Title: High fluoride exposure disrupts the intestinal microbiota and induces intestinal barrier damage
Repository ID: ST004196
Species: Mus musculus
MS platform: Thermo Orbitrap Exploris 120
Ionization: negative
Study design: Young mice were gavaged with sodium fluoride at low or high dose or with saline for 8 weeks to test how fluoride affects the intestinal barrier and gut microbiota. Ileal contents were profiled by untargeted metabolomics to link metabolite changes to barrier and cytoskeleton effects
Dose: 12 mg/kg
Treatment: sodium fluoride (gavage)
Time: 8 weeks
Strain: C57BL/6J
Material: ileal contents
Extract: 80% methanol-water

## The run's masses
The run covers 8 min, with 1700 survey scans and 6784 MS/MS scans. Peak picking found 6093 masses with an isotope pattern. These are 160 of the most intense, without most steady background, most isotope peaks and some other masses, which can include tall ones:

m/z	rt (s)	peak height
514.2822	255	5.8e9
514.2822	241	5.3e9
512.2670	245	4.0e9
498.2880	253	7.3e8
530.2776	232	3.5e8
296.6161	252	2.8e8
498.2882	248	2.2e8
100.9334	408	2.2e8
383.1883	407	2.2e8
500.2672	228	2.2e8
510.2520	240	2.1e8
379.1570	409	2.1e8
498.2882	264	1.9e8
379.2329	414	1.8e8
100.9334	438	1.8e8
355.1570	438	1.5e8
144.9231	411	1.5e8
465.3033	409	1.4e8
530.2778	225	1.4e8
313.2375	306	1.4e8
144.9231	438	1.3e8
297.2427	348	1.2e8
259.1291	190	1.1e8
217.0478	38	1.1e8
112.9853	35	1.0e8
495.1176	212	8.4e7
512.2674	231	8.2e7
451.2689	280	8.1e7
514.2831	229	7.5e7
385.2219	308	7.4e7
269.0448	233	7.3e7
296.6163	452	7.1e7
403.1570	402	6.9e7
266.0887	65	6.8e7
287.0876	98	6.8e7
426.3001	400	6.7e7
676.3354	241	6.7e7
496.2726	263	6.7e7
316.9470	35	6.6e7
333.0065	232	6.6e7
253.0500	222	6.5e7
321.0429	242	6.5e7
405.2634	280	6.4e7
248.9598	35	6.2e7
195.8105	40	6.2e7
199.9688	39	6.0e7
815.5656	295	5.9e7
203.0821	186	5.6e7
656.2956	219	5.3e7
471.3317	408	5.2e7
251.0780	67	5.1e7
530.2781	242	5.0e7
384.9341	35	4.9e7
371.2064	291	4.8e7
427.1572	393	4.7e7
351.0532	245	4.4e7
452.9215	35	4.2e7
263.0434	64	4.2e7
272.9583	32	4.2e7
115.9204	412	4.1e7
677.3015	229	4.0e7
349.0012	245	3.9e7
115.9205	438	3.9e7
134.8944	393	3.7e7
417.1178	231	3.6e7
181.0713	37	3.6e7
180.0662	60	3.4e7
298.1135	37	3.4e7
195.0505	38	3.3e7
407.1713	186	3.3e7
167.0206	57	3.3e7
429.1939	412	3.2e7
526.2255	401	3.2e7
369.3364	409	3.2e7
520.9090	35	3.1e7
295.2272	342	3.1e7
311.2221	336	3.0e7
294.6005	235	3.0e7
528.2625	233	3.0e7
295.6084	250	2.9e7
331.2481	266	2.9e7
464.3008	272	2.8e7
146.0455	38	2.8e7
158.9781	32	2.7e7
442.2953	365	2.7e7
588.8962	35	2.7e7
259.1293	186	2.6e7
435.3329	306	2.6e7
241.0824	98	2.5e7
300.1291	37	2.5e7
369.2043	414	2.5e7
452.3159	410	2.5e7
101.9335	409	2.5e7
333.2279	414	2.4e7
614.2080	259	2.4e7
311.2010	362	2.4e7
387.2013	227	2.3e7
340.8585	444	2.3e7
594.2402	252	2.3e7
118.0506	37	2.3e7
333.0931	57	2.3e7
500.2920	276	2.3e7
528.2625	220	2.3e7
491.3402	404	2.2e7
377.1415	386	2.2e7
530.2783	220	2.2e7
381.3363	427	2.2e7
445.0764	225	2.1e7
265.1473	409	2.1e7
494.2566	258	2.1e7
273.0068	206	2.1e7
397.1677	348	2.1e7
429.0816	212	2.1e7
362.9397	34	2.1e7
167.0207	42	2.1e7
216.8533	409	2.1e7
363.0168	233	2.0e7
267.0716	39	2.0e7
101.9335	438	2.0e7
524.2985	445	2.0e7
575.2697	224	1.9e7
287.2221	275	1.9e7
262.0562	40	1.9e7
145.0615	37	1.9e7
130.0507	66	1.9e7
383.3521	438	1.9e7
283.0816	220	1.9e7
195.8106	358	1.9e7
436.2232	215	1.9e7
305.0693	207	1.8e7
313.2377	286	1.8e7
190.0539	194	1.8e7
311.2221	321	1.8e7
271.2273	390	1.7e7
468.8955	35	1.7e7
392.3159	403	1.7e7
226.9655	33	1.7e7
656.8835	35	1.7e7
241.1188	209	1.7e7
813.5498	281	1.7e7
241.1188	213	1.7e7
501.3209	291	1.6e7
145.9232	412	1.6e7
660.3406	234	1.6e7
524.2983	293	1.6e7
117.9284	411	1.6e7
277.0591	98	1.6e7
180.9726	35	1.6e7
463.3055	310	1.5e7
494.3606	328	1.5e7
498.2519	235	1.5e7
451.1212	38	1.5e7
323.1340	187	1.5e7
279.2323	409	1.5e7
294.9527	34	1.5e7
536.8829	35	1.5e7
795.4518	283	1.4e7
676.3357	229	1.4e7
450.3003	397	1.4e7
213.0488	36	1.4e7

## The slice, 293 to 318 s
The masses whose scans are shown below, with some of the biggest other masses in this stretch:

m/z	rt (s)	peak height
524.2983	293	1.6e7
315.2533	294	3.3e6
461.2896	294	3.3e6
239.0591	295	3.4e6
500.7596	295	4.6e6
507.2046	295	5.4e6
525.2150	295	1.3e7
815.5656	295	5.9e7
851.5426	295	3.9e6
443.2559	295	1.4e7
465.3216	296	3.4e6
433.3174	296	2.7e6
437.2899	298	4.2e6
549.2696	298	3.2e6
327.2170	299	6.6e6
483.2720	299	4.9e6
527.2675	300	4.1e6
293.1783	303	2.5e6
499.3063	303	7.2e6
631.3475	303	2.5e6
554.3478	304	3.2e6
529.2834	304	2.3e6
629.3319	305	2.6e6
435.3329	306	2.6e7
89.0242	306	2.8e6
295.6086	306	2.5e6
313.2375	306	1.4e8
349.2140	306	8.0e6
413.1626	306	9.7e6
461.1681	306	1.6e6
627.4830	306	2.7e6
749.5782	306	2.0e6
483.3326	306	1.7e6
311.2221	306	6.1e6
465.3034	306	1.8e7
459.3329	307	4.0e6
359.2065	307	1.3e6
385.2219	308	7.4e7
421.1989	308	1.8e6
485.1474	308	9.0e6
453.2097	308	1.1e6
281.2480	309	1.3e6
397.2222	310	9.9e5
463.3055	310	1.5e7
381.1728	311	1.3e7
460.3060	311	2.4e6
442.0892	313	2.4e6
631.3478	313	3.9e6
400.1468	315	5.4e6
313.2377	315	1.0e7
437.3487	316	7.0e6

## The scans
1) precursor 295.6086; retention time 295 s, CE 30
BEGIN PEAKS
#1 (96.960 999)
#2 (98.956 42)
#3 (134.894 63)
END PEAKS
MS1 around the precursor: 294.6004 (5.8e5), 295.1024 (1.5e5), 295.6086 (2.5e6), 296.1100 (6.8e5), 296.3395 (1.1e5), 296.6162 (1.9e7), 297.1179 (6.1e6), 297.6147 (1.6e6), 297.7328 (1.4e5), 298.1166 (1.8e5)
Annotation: Likely inorganic or metal-containing ion. Confidence 0.80.

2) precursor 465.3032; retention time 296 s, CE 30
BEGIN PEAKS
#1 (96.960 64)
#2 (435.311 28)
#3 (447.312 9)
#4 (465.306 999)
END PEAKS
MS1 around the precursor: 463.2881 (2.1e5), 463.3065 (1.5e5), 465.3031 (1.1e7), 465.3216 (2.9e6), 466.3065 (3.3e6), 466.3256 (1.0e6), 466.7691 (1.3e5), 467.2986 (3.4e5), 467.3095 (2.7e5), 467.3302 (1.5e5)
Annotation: [M-H]- of C27H46O4S; a weak lead is cholesterol sulfate, CC(C)CCCC(C)C1CCC2C3CC=C4CC(OS(=O)(=O)O)CCC4(C)C3CCC12C or something close to it. Confidence 0.52.
Peak assignments: 465.306 precursor; 96.960 HO4S-
Candidates for C27H46O4S [M-H]-, with the chance of each: cholesterol sulfate, CC(C)CCCC(C)C1CCC2C3CC=C4CC(OS(=O)(=O)O)CCC4(C)C3CCC12C 36%; CC(C)CCCC(C)C1CCC2C3CC=C4C(OS(=O)(=O)O)CCCC4(C)C3CCC12C 14%; CC(CCC(C)(C)C)C1CCC2C3CC=C4CC(OS(=O)(=O)O)CCC4(C)C3CCC12C 9%; CC(C)CCCC(C)C1CC2C3CC=C4CC(OS(=O)(=O)O)CCC4(C)C3CCC2(C)C1 6%; CC(C)CCCC(C)C1CCC2C3CC=C4CCCC(OS(=O)(=O)O)C4(C)C3CCC12C 5%; not listed 30%

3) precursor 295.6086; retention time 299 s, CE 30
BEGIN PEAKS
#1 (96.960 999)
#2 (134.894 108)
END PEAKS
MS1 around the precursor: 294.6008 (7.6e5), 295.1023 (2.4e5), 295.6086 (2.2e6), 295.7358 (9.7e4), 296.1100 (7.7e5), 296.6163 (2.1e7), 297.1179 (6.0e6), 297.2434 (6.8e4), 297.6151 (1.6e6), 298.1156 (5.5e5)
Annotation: Likely inorganic or metal-containing ion. Confidence 0.80.

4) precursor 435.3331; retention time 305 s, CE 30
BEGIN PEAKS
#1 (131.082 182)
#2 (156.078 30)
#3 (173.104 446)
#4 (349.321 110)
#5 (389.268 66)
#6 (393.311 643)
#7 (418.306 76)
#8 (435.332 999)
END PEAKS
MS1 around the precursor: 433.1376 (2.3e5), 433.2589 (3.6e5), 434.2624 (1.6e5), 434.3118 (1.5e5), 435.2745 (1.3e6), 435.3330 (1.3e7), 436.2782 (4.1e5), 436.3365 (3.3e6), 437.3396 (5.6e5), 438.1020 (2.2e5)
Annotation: Ion formula C24H43N4O3-; adduct and structure open. Confidence 1.00.
Peak assignments: 435.332 precursor; 418.306 C24H40N3O3-; 393.311 C23H41N2O3-; 389.268 C22H35N3O3-•; 349.321 C22H41N2O-; 173.104 C6H13N4O2-; 156.078 C6H10N3O2-; 131.082 C5H11N2O2-

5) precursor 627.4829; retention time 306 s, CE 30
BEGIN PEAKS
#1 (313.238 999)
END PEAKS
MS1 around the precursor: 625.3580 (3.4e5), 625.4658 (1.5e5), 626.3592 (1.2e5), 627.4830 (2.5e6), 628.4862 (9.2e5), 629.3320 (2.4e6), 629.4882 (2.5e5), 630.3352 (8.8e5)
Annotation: Ion formula C36H67O8-; adduct and structure open. Confidence 0.96. Likely class: Fatty Acyls.
Peak assignments: 313.238 C18H33O4-

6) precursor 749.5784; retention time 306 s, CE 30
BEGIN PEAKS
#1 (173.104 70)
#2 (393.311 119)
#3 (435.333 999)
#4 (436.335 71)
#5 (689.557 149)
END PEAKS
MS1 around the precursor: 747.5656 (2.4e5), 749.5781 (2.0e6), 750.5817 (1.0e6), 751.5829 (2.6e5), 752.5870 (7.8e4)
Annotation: Mass differences fit C2H4O2 to 689.557.

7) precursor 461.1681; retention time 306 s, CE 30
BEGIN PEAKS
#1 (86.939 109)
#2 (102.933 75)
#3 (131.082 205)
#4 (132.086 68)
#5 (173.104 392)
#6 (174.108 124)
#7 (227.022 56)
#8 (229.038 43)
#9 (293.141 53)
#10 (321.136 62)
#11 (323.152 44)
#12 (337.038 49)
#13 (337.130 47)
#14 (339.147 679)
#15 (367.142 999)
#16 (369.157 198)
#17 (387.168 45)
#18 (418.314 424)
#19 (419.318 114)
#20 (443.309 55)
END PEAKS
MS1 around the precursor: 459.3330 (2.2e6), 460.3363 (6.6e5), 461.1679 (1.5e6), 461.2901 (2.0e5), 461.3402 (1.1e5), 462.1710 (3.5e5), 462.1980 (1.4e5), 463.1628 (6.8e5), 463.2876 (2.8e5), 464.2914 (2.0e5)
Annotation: No annotation.

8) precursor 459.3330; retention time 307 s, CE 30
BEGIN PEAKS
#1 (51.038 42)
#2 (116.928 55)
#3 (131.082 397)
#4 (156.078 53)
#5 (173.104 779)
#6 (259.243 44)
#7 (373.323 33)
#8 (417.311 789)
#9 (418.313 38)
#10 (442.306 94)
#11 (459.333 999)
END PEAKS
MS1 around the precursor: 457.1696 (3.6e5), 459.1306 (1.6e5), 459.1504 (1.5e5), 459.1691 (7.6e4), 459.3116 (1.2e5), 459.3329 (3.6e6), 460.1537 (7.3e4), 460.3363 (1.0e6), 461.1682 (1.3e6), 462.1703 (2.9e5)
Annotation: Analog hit: Arg-DCA | CC(CCC(=O)NC(CCCN=C(N)N)C(=O)O)C1CCC2C3CCC4CC(O)CCC4(C)C3CC(O)C12C | [M-H]- | delta -88.0524 | -C4H8O2. So [M-H]- of C26H44N4O3. The link is tentative.
Peak assignments: 459.333 precursor; 442.306 C26H40N3O3-; 417.311 C25H41N2O3-; 173.104 C6H13N4O2-; 156.078 C6H10N3O2-; 131.082 C5H11N2O2-

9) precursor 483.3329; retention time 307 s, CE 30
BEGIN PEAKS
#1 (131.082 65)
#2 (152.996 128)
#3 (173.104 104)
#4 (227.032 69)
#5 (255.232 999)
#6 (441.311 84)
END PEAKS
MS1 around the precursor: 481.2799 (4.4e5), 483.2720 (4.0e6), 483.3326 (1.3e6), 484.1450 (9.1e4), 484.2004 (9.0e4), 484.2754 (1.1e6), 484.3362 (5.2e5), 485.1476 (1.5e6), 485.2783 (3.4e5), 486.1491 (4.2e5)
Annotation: C28H43N4O3-; most likely C28H44N4O3 as [M-H]-. No structure assigned. Confidence 0.94.
Peak assignments: 441.311 C27H41N2O3-; 255.232 C16H31O2-; 173.104 C6H13N4O2-; 131.082 C5H11N2O2-

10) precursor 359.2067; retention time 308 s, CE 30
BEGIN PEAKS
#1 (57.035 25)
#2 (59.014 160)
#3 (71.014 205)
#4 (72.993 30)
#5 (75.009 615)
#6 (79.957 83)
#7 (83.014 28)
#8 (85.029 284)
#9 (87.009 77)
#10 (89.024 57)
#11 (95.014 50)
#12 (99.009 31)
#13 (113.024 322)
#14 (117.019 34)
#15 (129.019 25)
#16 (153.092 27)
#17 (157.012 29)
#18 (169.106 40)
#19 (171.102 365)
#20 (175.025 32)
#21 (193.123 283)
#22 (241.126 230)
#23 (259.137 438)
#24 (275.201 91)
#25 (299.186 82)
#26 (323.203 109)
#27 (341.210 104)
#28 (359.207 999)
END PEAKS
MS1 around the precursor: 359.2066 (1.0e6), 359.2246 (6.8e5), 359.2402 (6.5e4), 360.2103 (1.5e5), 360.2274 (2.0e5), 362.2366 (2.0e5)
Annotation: Tentative composition C18H31O7-. Confidence 0.88.
Peak assignments: 359.207 precursor; 299.186 C16H27O5-; 193.123 C12H17O2-; 175.025 C6H7O6-; 171.102 C9H15O3-; 153.092 C9H13O2-; 129.019 C5H5O4-; 117.019 C4H5O4-; 113.024 C5H5O3-; 99.009 C4H3O3-; 95.014 C5H3O2-; 89.024 C3H5O3-; 87.009 C3H3O3-; 85.029 C4H5O2-; 83.014 C4H3O2-; 75.009 C2H3O3-; 72.993 C2HO3-; 71.014 C3H3O2-; 59.014 C2H3O2-; 57.035 C3H5O-

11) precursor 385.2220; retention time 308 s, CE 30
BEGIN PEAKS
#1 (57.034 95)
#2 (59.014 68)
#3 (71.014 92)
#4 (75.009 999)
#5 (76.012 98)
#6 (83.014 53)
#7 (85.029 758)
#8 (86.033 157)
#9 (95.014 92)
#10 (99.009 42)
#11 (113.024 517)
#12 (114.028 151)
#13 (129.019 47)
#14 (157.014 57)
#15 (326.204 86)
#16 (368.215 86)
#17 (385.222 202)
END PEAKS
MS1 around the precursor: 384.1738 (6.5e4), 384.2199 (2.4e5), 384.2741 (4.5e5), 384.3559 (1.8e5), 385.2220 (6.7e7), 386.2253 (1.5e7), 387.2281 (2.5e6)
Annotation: Ion formula C20H33O7-; adduct and structure open. Confidence 1.00.
Peak assignments: 385.222 precursor; 157.014 C6H5O5-; 129.019 C5H5O4-; 113.024 C5H5O3-; 99.009 C4H3O3-; 95.014 C5H3O2-; 85.029 C4H5O2-; 83.014 C4H3O2-; 75.009 C2H3O3-; 71.014 C3H3O2-; 59.014 C2H3O2-; 57.034 C3H5O-

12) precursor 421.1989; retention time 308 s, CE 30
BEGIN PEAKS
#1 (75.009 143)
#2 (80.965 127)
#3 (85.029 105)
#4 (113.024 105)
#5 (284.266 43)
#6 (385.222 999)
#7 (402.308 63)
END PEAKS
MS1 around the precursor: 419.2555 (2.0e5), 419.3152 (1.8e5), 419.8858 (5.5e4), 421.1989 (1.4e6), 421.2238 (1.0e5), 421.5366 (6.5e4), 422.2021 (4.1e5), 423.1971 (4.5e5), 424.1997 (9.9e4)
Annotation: Elutes with scan 11, and together they fit one molecule, C20H34O7, as [M-H]- there and [M+Cl]- here. That would make the ion C20H34ClO7-.
Peak assignments: 385.222 C20H33O7-; 113.024 C5H5O3-; 85.029 C4H5O2-; 75.009 C2H3O3-

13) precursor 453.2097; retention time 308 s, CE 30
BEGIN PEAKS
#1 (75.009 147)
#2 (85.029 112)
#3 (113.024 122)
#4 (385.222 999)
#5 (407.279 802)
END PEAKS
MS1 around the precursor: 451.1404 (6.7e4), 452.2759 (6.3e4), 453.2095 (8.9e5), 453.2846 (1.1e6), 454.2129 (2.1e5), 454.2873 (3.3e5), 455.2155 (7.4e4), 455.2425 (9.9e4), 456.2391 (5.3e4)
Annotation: Elutes with scan 12, and the two masses fit one molecule, C20H34O7, as [M+Cl]- there and [M-H+HCOONa]- here. The ion is then C21H34NaO9-.
Peak assignments: 385.222 C20H33O7-; 113.024 C5H5O3-; 85.029 C4H5O2-; 75.009 C2H3O3-

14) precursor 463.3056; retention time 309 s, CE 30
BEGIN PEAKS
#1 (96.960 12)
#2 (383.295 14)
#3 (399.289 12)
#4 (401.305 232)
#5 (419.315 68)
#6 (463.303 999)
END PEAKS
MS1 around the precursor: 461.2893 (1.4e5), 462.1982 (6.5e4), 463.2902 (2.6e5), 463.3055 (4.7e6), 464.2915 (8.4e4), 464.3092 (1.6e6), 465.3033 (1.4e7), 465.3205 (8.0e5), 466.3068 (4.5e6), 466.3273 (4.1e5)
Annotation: Ion formula C27H43O6-; adduct and structure open. Confidence 1.00.
Peak assignments: 463.303 precursor; 419.315 C26H43O4-; 401.305 C26H41O3-; 399.289 C26H39O3-; 383.295 C26H39O2-

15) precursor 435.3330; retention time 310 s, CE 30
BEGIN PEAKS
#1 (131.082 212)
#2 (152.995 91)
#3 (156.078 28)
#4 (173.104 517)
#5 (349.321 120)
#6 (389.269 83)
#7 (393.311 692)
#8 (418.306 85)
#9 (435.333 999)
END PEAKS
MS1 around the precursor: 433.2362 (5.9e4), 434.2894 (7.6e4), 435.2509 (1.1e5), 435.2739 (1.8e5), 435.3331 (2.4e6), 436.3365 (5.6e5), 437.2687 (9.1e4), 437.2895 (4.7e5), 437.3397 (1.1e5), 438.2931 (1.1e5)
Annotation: Ion formula C24H43N4O3-; adduct and structure open. Confidence 1.00.
Peak assignments: 435.333 precursor; 418.306 C24H40N3O3-; 393.311 C23H41N2O3-; 349.321 C22H41N2O-; 173.104 C6H13N4O2-; 156.078 C6H10N3O2-; 131.082 C5H11N2O2-

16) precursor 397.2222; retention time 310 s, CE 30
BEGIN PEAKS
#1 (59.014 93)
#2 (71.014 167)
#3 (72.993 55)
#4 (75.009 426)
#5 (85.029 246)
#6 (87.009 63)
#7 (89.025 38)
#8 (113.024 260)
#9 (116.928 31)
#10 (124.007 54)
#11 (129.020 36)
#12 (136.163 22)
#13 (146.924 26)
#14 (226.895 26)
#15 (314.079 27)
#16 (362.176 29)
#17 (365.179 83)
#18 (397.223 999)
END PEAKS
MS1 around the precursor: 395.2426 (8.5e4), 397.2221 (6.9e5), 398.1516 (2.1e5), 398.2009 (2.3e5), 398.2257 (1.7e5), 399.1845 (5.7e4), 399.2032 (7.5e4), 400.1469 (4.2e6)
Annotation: Ion formula C21H33O7-; adduct and structure open. Confidence 1.00.
Peak assignments: 397.223 precursor; 129.020 C5H5O4-; 113.024 C5H5O3-; 89.025 C3H5O3-; 87.009 C3H3O3-; 85.029 C4H5O2-; 75.009 C2H3O3-; 72.993 C2HO3-; 71.014 C3H3O2-; 59.014 C2H3O2-

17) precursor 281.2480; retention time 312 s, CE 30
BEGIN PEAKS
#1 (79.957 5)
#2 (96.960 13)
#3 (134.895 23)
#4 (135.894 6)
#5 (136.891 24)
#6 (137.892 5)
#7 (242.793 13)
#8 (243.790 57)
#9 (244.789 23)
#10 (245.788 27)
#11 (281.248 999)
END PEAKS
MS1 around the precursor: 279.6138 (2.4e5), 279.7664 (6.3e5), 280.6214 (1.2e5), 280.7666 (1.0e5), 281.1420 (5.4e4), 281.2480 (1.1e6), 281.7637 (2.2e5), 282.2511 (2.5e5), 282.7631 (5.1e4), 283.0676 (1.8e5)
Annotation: Ion formula C18H33O2-; adduct and structure open.

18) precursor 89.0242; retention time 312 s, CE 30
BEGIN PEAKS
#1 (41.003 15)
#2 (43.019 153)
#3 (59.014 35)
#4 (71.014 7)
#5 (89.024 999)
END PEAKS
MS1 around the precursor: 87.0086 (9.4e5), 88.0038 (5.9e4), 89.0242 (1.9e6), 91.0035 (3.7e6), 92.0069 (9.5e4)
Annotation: Ion formula C3H5O3-; adduct and structure open. Confidence 1.00.
Peak assignments: 89.024 precursor; 71.014 C3H3O2-; 59.014 C2H3O2-; 43.019 C2H3O-; 41.003 C2HO-

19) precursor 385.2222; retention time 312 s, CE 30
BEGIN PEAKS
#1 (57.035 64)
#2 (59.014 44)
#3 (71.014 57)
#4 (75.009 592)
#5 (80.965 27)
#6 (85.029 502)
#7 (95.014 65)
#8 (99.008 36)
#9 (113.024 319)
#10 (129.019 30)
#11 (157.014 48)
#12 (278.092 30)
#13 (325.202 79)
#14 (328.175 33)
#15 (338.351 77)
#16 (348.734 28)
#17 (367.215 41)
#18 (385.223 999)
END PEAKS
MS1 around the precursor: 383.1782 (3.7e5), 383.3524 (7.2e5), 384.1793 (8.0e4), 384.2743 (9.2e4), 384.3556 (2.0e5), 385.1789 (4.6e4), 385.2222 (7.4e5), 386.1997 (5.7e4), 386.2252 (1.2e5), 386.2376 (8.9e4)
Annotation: Comes out with scan 12, and the two masses fit one molecule, C20H34O7, as [M+Cl]- there and [M-H]- here. That would make the ion C20H33O7-.
Peak assignments: 385.223 precursor; 325.202 C18H29O5-; 157.014 C6H5O5-; 129.019 C5H5O4-; 113.024 C5H5O3-; 99.008 C4H3O3-; 95.014 C5H3O2-; 85.029 C4H5O2-; 75.009 C2H3O3-; 71.014 C3H3O2-; 59.014 C2H3O2-; 57.035 C3H5O-

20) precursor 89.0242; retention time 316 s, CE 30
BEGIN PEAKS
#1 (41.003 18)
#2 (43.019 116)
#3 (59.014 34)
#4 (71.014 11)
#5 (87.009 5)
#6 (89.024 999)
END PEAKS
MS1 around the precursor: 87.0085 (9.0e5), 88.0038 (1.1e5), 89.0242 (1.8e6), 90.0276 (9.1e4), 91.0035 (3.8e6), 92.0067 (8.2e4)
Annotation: Ion formula C3H5O3-; adduct and structure open. Confidence 1.00.
Peak assignments: 89.024 precursor; 71.014 C3H3O2-; 59.014 C2H3O2-; 43.019 C2H3O-; 41.003 C2HO-

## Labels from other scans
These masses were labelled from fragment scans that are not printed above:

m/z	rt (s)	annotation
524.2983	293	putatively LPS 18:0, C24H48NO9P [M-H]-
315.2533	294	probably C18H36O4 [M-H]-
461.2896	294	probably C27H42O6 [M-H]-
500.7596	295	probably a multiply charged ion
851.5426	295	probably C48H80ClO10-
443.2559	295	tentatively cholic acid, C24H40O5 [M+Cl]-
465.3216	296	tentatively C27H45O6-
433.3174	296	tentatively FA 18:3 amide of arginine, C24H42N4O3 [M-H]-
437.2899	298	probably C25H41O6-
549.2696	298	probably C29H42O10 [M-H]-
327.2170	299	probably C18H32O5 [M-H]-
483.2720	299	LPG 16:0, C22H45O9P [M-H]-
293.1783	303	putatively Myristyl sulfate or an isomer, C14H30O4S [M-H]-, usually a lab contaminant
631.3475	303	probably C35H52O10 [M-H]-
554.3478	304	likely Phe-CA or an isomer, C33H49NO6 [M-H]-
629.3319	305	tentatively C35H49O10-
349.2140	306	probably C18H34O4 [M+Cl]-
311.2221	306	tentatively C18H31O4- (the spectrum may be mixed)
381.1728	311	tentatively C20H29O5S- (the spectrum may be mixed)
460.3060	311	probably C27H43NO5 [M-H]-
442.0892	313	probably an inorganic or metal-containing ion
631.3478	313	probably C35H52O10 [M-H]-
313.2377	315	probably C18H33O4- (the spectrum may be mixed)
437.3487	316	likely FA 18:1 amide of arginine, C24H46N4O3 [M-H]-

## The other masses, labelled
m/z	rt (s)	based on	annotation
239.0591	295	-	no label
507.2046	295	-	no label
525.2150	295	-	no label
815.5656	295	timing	probably [2M-H]- of the molecule that gives 443.2559 (tentatively cholic acid)
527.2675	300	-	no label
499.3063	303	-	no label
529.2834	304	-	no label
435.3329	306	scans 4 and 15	C24H43N4O3-
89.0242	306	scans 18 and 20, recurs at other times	C3H5O3- (perhaps background, or a peak's tail)
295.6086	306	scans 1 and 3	probably an inorganic or metal-containing ion
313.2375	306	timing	probably [M-H]- of the molecule that gives 349.2140 (C18H34O4)
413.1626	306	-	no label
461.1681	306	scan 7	no label
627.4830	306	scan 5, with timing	probably [2M-H]- of the molecule that gives 349.2140 (C18H34O4)
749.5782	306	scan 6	no label
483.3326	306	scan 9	probably C28H44N4O3 [M-H]-
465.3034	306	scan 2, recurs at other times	tentatively cholesterol sulfate or an isomer, C27H46O4S [M-H]- (perhaps background, or a peak's tail)
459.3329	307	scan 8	probably C26H44N4O3 [M-H]-
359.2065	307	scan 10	tentatively C18H31O7-
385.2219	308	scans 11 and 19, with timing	probably [M-H]- of the molecule that gives 421.1989 (C20H34O7)
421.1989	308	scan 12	probably C20H34O7 [M+Cl]-
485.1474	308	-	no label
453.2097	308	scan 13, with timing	probably [M-H+HCOONa]- of the molecule that gives 421.1989 (C20H34O7)
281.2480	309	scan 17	probably C18H33O2-
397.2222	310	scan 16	C21H33O7-
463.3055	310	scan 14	C27H43O6-
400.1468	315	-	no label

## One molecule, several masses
- At 295 s, 2 masses probably come from one molecule, tentatively cholic acid (C24H40O5): 443.2559 [M+Cl]- and 815.5656 [2M-H]-.
- At 306 s, 3 masses probably come from one molecule, C18H34O4: 349.2140 [M+Cl]-, 313.2375 [M-H]- and 627.4830 [2M-H]-.
- At 308 s, 3 masses probably come from one molecule, C20H34O7: 421.1989 [M+Cl]-, 385.2219 [M-H]- and 453.2097 [M-H+HCOONa]-.